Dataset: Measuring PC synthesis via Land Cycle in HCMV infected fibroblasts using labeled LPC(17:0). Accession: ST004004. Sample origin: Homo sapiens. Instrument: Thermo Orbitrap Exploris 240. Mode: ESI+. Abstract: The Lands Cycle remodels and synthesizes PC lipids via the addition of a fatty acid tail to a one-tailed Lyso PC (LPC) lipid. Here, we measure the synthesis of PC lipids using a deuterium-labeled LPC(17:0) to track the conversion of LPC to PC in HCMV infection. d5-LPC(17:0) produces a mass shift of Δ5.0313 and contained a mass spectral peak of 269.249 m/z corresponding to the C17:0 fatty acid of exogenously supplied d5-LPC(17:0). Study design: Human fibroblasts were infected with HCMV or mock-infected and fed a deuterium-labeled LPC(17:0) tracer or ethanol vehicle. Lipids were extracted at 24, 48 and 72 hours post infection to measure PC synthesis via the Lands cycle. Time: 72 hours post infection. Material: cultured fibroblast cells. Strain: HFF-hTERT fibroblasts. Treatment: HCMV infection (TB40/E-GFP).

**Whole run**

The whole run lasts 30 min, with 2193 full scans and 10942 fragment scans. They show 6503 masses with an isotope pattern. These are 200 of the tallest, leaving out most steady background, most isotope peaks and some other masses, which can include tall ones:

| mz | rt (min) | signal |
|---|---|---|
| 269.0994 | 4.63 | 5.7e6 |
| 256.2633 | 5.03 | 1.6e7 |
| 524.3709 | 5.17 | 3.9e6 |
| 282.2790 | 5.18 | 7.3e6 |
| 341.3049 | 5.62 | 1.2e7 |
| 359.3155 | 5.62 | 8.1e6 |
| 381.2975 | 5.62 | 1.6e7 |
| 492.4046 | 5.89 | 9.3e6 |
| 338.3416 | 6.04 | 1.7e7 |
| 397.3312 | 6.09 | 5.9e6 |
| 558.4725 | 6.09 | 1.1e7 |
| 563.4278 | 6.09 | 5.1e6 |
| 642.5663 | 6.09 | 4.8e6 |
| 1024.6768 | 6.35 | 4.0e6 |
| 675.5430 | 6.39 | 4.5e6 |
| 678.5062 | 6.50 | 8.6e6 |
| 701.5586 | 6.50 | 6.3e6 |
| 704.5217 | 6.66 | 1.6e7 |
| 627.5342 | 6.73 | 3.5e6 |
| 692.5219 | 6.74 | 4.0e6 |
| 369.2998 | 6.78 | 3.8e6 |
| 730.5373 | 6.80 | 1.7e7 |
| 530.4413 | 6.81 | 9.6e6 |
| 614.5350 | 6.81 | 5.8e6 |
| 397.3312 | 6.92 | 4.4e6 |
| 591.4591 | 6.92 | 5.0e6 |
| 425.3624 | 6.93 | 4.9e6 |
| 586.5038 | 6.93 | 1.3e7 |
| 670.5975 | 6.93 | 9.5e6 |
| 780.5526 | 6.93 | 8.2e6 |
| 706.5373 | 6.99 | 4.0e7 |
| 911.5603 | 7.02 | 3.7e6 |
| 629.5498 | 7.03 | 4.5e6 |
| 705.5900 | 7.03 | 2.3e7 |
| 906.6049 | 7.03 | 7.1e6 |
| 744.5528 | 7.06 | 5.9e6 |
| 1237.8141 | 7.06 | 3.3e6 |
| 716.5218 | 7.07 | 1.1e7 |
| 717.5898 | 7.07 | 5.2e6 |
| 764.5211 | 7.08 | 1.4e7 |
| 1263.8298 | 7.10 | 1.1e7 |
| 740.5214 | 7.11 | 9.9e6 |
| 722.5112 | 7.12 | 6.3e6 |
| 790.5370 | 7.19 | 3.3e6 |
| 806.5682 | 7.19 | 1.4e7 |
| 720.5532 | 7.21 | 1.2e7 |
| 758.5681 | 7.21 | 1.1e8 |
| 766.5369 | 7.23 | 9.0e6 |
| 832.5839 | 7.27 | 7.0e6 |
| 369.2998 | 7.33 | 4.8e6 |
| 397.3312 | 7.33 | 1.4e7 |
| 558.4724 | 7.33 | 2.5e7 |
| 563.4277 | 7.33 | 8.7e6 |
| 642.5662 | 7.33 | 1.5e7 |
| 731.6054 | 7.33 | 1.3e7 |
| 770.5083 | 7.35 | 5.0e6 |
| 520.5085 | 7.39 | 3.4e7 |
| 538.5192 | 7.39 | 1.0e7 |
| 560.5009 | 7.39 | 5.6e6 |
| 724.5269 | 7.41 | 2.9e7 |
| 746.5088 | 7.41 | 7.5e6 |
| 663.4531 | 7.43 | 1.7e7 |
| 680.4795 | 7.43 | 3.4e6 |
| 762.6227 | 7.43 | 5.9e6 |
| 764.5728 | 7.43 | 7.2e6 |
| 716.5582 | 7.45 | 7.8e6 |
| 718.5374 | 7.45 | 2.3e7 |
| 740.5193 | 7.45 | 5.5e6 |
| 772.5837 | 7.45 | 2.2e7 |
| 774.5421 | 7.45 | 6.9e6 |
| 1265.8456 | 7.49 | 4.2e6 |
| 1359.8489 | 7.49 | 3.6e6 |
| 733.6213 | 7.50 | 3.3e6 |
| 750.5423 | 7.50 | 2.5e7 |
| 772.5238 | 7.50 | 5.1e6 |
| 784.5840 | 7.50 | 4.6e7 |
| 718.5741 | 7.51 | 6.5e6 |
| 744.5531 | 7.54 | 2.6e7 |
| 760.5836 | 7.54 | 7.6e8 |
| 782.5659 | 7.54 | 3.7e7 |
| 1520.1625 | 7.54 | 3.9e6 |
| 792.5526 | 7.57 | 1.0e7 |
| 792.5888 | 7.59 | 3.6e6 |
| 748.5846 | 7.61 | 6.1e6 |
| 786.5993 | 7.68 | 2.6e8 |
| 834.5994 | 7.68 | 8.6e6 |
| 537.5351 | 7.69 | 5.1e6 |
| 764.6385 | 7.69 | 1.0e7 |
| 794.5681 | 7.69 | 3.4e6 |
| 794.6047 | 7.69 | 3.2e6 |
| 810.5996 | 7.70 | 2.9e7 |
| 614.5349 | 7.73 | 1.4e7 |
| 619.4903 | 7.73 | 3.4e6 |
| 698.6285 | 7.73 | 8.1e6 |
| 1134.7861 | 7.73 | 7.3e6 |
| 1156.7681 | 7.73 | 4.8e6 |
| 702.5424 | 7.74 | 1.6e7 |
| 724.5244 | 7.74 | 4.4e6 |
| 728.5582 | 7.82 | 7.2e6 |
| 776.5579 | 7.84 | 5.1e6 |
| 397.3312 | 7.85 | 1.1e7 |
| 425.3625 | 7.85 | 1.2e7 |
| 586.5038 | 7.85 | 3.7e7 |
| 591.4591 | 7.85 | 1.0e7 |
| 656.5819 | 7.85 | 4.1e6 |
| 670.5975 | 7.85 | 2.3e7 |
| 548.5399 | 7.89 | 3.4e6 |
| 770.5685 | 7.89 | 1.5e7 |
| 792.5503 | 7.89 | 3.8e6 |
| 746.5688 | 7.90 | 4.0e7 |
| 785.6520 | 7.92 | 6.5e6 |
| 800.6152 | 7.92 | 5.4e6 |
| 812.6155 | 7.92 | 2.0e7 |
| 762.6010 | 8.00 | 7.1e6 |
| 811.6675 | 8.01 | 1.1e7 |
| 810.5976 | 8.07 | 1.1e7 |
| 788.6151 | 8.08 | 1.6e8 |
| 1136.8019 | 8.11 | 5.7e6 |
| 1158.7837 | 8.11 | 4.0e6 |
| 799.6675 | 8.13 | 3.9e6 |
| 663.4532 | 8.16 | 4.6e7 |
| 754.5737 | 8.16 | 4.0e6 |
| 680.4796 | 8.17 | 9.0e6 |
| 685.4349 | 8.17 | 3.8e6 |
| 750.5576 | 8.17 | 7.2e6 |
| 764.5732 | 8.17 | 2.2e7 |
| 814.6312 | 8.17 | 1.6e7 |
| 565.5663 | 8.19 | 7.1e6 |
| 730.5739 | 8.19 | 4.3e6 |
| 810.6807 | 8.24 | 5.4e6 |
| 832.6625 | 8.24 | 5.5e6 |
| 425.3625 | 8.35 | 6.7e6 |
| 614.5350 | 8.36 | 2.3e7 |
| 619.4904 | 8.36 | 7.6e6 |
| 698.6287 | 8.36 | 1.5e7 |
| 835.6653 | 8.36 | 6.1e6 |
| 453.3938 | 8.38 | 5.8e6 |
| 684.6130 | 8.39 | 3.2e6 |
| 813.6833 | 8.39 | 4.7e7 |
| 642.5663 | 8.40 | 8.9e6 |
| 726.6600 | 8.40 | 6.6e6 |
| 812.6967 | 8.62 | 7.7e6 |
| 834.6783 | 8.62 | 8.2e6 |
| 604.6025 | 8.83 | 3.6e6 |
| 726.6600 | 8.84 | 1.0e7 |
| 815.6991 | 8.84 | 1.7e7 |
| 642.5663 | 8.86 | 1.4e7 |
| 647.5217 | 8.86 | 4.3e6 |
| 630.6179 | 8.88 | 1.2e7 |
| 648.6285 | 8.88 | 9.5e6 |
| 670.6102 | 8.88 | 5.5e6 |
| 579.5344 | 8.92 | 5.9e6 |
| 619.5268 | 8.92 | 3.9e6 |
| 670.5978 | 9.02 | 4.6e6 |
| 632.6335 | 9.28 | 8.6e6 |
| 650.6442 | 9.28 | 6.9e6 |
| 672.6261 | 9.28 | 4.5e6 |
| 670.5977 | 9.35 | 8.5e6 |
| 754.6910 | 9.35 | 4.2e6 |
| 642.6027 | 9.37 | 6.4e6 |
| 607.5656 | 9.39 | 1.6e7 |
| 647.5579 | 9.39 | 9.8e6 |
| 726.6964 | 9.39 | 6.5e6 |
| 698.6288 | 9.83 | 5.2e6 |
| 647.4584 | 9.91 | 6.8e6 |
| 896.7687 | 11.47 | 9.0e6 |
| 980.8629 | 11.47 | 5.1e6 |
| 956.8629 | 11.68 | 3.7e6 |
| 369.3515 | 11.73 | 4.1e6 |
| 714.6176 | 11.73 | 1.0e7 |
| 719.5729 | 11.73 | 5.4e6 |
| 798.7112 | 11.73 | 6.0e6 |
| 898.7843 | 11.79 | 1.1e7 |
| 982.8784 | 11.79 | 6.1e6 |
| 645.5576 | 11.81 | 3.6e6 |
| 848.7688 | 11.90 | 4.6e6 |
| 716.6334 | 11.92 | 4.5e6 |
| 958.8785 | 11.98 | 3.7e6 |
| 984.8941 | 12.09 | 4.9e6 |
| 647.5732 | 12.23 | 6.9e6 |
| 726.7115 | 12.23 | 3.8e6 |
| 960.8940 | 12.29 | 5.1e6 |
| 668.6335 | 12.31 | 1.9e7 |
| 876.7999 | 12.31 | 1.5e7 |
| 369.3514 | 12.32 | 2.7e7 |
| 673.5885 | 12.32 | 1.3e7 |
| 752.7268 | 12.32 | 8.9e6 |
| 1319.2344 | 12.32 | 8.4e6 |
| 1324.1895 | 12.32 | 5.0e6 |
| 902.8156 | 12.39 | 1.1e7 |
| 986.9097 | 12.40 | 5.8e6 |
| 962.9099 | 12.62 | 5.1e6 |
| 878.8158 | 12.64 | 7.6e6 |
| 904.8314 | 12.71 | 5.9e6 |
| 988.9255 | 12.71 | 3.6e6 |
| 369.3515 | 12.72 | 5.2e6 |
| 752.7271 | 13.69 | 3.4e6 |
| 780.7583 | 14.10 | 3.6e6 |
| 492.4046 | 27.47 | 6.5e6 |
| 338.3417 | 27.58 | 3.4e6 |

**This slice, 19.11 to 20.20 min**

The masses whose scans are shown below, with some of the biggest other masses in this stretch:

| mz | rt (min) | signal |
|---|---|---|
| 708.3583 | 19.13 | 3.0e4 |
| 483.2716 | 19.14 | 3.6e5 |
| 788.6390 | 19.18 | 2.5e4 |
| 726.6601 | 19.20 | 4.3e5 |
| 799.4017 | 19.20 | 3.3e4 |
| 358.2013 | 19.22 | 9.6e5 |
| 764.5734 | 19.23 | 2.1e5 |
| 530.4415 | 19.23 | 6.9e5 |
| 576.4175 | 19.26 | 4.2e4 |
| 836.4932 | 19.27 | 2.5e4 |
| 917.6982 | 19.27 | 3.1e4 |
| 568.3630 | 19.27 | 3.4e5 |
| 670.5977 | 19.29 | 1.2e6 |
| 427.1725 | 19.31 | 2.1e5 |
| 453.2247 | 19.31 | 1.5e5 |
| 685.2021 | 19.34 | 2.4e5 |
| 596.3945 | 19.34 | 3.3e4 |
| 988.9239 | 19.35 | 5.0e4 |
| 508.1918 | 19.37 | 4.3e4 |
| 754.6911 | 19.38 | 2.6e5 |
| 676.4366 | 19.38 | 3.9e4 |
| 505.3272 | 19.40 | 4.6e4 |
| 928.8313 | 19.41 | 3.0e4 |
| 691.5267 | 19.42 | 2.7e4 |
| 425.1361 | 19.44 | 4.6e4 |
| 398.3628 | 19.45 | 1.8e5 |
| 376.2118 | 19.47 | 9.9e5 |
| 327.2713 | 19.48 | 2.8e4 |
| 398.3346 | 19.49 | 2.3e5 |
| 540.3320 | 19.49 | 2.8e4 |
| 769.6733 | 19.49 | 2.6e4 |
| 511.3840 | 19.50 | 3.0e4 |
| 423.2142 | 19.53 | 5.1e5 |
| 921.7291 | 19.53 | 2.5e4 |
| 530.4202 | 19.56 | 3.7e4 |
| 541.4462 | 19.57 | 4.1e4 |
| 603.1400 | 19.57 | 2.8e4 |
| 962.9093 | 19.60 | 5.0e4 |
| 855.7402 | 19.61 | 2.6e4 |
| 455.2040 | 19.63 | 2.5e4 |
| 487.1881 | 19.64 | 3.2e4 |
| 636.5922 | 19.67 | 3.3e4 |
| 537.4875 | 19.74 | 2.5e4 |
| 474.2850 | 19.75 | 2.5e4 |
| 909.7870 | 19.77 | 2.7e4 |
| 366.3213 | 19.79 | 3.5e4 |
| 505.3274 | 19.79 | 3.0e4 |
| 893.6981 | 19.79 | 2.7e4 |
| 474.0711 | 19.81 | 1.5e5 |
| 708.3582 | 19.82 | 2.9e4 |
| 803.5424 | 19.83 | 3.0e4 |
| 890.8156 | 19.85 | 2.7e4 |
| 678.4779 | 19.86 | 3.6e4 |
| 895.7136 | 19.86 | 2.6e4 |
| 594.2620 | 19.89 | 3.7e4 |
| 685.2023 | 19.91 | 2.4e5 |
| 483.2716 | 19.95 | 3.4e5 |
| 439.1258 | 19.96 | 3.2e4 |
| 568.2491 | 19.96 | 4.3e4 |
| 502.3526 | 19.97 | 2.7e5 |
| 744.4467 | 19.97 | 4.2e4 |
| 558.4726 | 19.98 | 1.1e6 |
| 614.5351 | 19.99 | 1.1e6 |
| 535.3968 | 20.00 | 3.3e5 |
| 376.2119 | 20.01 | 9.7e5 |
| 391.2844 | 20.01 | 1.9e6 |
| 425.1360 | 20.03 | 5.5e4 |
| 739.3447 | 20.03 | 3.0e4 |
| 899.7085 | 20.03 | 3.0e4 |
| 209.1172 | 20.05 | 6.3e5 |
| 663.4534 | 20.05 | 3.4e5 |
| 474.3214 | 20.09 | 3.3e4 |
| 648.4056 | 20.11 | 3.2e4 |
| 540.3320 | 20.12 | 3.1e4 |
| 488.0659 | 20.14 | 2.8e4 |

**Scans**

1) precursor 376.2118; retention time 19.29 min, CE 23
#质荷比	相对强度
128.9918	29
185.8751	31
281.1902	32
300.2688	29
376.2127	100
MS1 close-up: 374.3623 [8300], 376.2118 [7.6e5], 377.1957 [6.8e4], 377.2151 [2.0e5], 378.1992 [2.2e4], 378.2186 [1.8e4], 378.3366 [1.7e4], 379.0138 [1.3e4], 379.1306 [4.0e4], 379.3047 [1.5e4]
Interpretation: Ion formula probably C21H30NO5+.

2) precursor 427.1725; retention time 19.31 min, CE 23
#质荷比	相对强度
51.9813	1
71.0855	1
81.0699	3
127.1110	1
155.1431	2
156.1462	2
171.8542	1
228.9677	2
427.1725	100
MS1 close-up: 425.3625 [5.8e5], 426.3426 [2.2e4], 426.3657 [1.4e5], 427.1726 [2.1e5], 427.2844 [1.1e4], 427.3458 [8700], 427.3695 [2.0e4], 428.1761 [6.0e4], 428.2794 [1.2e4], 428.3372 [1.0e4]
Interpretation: Ion formula probably C22H28NaO7+. Another ion of the same compound would help confirm this.
Peaks:
71.0855 C5H11+
81.0699 C6H9+
127.1110 C8H15O+
155.1431 C10H19O+
427.1725 C22H28NaO7+ (precursor)

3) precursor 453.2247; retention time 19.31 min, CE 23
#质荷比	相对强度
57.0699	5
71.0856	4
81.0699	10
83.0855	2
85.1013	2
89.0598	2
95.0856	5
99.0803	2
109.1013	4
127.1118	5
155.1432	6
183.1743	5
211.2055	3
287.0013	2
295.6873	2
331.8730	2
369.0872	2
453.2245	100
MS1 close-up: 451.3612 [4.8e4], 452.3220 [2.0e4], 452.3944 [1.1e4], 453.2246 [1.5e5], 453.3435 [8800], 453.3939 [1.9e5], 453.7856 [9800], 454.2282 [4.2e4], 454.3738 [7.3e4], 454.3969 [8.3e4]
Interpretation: Ion formula probably C25H34NaO6+. Another ion of the same compound would help confirm this. The spectrum may be mixed.
Peaks:
57.0699 C4H9+
71.0856 C5H11+
81.0699 C6H9+
83.0855 C6H11+
85.1013 C6H13+
95.0856 C7H11+
99.0803 C6H11O+
109.1013 C8H13+
127.1118 C8H15O+
155.1432 C10H19O+
183.1743 C12H23O+
211.2055 C14H27O+
453.2245 C25H34NaO6+ (precursor)

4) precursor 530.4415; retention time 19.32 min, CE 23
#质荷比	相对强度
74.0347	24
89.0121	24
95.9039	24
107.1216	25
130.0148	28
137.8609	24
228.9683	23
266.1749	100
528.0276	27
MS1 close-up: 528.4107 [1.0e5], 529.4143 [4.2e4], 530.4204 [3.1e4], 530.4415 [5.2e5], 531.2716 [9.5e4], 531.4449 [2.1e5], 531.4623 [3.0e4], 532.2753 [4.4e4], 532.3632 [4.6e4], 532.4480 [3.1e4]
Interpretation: Ion formula C30H60NO6+; adduct and structure open. A better scan would help confirm this.

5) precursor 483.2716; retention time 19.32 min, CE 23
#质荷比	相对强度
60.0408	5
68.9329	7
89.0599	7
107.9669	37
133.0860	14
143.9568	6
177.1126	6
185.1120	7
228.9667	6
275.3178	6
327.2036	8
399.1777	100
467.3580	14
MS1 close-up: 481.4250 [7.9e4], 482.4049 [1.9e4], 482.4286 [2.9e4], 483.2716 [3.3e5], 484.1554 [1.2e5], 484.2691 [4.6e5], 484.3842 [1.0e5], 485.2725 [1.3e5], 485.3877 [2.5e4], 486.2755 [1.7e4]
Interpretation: No confident match or formula.

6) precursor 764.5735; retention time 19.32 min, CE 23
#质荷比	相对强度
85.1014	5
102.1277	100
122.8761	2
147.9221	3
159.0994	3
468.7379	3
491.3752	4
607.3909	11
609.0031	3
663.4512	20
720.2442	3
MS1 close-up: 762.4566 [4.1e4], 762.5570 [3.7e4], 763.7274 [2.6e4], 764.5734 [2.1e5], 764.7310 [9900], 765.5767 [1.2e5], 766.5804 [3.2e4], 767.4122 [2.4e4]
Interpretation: No annotation.

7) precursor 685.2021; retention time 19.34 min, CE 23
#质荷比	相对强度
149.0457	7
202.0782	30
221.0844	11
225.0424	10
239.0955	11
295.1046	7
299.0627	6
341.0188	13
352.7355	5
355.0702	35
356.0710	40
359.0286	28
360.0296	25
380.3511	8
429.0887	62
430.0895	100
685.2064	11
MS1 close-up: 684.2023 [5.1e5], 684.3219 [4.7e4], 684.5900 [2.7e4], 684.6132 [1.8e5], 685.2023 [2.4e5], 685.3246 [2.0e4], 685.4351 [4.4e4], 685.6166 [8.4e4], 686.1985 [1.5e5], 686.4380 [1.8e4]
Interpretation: Reads as siloxane background ion. The spectrum may be mixed.

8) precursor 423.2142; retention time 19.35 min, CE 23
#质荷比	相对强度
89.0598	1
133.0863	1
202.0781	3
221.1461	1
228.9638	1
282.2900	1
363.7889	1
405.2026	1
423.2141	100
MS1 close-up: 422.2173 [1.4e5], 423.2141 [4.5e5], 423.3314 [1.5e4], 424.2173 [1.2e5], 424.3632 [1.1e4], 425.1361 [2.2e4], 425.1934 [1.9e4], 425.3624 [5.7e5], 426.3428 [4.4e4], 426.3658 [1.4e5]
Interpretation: No annotation.

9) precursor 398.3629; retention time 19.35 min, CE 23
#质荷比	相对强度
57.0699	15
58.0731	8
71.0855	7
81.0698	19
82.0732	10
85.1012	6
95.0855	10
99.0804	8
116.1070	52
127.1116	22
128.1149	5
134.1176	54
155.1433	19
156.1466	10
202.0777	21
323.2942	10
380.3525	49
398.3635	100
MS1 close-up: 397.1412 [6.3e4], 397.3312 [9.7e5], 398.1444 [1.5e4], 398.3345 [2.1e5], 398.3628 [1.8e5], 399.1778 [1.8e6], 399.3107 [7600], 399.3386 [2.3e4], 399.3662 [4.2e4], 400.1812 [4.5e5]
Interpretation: A weak lead: FA 18:1 amide of diisopropanolamine, C24H47NO3, [M+H]+. The spectrum may be mixed.
Peaks:
57.0699 C4H9+
71.0855 C5H11+
81.0698 C6H9+
85.1012 C6H13+
95.0855 C7H11+
99.0804 C6H11O+
116.1070 C6H14NO+
127.1116 C8H15O+
134.1176 C6H16NO2+
155.1433 C10H19O+
323.2942 C21H39O2+
380.3525 C24H46NO2+
398.3635 C24H48NO3+ (precursor)

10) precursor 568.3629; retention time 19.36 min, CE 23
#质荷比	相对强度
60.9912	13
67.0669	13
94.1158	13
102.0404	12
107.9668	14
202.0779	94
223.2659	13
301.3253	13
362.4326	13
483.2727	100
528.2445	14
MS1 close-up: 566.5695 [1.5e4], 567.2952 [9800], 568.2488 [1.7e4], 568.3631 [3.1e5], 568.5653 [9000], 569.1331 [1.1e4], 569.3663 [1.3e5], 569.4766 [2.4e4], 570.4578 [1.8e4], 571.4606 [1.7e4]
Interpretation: Formula candidates: C34H50NO6+, score 0.19.

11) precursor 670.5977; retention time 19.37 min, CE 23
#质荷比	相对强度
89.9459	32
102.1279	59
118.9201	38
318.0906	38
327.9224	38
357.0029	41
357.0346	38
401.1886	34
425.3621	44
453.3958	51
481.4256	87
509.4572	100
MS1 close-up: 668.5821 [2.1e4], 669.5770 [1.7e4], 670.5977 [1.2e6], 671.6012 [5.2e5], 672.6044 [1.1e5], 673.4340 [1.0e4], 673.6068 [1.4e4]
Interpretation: Ion formula C40H80NO6+; adduct and structure open.

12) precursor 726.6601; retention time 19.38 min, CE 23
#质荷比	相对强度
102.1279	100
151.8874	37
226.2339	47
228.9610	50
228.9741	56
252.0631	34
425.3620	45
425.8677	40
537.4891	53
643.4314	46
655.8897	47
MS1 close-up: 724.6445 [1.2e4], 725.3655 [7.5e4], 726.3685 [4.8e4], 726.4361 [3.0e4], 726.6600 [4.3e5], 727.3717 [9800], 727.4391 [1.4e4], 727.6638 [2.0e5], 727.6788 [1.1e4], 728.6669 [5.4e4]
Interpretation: Ion formula C44H88NO6+; adduct and structure open. A better scan would help confirm this.

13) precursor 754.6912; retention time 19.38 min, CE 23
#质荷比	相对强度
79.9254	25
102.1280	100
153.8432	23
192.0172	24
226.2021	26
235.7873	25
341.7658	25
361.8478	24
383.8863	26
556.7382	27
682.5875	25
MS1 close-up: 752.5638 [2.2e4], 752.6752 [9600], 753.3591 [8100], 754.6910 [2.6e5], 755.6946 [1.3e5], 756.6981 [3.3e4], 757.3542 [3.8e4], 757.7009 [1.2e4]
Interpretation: Ion formula probably C46H92NO6+. Some main peaks are unassigned, so the spectrum may be mixed.

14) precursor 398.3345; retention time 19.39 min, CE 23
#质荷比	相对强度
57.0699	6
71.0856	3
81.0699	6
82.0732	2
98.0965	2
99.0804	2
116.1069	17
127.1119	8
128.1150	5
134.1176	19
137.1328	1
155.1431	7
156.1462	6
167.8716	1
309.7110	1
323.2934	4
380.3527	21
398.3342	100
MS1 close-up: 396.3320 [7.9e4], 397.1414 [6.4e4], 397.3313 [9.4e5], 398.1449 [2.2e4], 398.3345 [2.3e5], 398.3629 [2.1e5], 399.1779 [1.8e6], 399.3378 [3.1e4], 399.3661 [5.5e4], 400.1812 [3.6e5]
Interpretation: Ion formula C24H45O4+; adduct and structure open. The selected precursor is its M+1 isotope peak. The spectrum may be mixed.

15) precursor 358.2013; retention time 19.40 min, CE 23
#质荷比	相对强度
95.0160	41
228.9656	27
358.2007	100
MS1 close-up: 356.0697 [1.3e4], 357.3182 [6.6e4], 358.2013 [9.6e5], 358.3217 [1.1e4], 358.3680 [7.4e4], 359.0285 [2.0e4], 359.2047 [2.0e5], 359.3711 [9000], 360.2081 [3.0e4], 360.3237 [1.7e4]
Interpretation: Ion formula probably C21H28NO4+. A better scan would help confirm this.

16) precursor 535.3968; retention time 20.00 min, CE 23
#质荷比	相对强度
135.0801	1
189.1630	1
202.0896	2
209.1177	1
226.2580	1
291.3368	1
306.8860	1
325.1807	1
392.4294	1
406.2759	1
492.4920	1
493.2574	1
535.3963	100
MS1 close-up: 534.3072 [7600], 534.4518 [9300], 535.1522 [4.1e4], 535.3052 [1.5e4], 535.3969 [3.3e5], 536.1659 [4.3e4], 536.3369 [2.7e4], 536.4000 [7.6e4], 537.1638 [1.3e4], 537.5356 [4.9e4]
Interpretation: Ion formula C30H56NaO6+; adduct and structure open. Another ion of the same compound would help confirm this.

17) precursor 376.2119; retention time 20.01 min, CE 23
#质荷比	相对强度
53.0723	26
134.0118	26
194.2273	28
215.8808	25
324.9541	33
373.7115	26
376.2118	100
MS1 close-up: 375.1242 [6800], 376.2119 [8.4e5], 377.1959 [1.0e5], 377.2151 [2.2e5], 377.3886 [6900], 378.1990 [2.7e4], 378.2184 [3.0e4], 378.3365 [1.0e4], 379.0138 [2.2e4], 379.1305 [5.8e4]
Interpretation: Ion formula probably C21H30NO5+. A better scan would help confirm this. Some main peaks are unassigned, so the spectrum may be mixed.

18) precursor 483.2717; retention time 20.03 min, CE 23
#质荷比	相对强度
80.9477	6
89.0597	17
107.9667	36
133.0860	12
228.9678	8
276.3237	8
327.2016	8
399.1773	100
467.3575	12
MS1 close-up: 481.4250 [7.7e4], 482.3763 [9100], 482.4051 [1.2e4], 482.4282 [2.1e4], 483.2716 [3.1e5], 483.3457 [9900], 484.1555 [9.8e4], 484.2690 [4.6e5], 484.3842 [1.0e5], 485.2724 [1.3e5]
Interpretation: Unknown.

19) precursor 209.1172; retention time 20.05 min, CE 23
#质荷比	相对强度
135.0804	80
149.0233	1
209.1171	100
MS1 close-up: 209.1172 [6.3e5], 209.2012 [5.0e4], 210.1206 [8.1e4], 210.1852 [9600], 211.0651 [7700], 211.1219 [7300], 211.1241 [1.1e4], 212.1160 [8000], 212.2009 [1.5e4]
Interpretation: Likely formula C12H16O3 ([M+H]+, ion C12H17O3+).
Peaks:
135.0804 C9H11O+
209.1171 C12H17O3+ (precursor)

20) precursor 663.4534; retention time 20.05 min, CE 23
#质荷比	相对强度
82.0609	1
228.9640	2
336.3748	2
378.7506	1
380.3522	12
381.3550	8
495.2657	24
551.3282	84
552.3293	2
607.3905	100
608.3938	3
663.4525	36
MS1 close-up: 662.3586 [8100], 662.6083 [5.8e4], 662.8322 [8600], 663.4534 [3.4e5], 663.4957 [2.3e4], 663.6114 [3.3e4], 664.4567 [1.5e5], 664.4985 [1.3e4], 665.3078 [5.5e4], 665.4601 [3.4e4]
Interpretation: [M+H]+ of C42H63O4P, probably Tris(2,4-di-tert-butylphenyl)phosphate, CC(C)(C)c1ccc(OP(=O)(Oc2ccc(C(C)(C)C)cc2C(C)(C)C)Oc2ccc(C(C)(C)C)cc2C(C)(C)C)c(C(C)(C)C)c1.
Structure candidates for C42H63O4P [M+H]+, most likely first:
Tris(2,4-di-tert-butylphenyl)phosphate, CC(C)(C)c1ccc(OP(=O)(Oc2ccc(C(C)(C)C)cc2C(C)(C)C)Oc2ccc(C(C)(C)C)cc2C(C)(C)C)c(C(C)(C)C)c1: 78%
other: 22%
Peaks:
495.2657 C30H40O4P+
551.3282 C34H48O4P+
607.3905 C38H56O4P+
663.4525 C42H64O4P+ (precursor)

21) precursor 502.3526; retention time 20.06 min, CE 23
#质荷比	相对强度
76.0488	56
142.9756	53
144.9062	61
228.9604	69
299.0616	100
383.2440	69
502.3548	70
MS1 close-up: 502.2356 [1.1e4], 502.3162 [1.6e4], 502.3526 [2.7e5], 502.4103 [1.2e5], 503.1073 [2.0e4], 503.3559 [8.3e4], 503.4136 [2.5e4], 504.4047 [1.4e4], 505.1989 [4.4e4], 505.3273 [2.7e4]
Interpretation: Reads as siloxane background ion. A better scan would help confirm this.

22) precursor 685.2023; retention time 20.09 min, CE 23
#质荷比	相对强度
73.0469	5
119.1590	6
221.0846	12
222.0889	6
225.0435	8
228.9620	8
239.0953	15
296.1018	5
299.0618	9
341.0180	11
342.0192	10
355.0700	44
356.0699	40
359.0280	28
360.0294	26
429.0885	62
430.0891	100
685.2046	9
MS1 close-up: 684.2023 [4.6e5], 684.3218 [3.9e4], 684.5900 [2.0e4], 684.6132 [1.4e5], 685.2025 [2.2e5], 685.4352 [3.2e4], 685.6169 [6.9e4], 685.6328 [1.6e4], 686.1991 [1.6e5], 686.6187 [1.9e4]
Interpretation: Reads as siloxane background ion. The spectrum may be mixed.

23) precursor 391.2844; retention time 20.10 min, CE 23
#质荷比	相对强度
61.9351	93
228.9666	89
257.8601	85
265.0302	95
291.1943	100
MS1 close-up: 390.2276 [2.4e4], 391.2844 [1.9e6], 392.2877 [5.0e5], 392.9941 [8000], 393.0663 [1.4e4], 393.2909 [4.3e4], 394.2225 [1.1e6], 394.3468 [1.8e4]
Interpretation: Ion formula probably C24H39O4+. Some main peaks are unassigned, so the spectrum may be mixed.

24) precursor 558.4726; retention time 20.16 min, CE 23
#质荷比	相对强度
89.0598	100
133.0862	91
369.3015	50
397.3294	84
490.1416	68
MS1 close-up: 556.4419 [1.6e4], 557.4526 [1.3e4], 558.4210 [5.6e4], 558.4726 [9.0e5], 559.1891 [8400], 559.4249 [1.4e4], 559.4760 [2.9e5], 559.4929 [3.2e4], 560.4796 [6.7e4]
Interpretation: Ion formula probably C32H64NO6+.

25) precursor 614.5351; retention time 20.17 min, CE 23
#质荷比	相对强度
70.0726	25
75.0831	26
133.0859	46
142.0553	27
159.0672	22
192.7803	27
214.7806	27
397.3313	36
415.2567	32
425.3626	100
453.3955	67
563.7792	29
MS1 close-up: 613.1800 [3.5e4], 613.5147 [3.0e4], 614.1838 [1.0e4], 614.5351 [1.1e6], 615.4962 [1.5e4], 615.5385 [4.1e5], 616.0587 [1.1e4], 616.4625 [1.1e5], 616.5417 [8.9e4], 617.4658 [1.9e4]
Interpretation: Ion formula probably C36H72NO6+.

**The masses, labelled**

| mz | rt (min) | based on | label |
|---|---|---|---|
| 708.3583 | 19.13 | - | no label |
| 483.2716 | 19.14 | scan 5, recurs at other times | no label (perhaps background, or a peak's tail) |
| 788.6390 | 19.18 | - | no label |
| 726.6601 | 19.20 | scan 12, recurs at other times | probably C44H88NO6+ (perhaps background, or a peak's tail) |
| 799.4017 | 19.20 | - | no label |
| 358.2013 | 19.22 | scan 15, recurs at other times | tentatively C21H28NO4+ (perhaps background, or a peak's tail) |
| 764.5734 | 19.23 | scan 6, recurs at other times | no label (perhaps background, or a peak's tail) |
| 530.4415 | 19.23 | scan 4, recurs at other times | probably C30H60NO6+ (perhaps background, or a peak's tail) |
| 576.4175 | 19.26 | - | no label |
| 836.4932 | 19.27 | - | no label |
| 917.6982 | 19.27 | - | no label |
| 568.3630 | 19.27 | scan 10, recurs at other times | no label (perhaps background, or a peak's tail) |
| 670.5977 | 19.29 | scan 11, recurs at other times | probably C40H80NO6+ (perhaps background, or a peak's tail) |
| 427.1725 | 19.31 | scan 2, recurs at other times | tentatively C22H28NaO7+ (perhaps background, or a peak's tail) |
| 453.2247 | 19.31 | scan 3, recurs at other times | tentatively C25H34NaO6+ (the spectrum may be mixed) (perhaps background, or a peak's tail) |
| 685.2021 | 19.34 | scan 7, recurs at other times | probably a siloxane background ion (perhaps background, or a peak's tail) |
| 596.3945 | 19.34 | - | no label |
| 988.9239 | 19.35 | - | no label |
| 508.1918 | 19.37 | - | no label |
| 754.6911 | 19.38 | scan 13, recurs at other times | tentatively C46H92NO6+ (the spectrum may be mixed) (perhaps background, or a peak's tail) |
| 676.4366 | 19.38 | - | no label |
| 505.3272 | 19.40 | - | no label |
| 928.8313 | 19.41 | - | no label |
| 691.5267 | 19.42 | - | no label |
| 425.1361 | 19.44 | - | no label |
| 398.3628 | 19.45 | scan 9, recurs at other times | tentatively FA 18:1 amide of diisopropanolamine, C24H47NO3 [M+H]+ (the spectrum may be mixed), usually a lab contaminant (perhaps background, or a peak's tail) |
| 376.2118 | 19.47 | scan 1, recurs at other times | tentatively C21H30NO5+ (perhaps background, or a peak's tail) |
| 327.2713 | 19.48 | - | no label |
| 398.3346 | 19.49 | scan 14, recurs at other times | perhaps an isotope peak of C24H45O4+ (perhaps background, or a peak's tail) |
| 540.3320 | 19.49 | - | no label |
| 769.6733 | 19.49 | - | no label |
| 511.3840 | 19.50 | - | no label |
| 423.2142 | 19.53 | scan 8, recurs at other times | no label (perhaps background, or a peak's tail) |
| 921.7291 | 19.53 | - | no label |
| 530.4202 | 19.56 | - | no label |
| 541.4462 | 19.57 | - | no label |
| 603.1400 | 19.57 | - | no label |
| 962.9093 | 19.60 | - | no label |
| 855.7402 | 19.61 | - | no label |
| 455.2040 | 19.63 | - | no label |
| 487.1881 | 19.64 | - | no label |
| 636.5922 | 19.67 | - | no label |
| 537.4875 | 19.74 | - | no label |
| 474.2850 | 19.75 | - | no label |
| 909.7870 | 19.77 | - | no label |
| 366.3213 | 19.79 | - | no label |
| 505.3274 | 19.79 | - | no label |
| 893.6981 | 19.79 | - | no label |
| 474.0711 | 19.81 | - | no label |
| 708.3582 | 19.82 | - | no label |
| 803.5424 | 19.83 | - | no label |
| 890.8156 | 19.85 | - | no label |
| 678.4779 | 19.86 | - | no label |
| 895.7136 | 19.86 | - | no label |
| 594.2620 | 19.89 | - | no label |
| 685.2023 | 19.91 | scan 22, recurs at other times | probably a siloxane background ion (perhaps background, or a peak's tail) |
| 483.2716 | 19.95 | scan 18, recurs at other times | no label (perhaps background, or a peak's tail) |
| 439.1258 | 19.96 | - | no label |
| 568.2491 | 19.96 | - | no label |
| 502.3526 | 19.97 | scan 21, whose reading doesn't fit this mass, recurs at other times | no label (perhaps background, or a peak's tail) |
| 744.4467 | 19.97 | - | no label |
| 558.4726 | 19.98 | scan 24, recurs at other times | tentatively C32H64NO6+ (perhaps background, or a peak's tail) |
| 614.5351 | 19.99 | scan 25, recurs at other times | tentatively C36H72NO6+ (perhaps background, or a peak's tail) |
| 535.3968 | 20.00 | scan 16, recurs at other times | probably C30H56NaO6+ (perhaps background, or a peak's tail) |
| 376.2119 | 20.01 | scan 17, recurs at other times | tentatively C21H30NO5+ (the spectrum may be mixed) (perhaps background, or a peak's tail) |
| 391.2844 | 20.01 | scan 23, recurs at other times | tentatively C24H39O4+ (the spectrum may be mixed) (perhaps background, or a peak's tail) |
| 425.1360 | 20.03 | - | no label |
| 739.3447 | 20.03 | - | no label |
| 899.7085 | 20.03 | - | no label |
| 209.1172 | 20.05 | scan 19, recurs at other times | probably C12H16O3 [M+H]+ (perhaps background, or a peak's tail) |
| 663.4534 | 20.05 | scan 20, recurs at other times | likely Tris(2,4-di-tert-butylphenyl)phosphate, C42H63O4P [M+H]+, usually a lab contaminant (perhaps background, or a peak's tail) |
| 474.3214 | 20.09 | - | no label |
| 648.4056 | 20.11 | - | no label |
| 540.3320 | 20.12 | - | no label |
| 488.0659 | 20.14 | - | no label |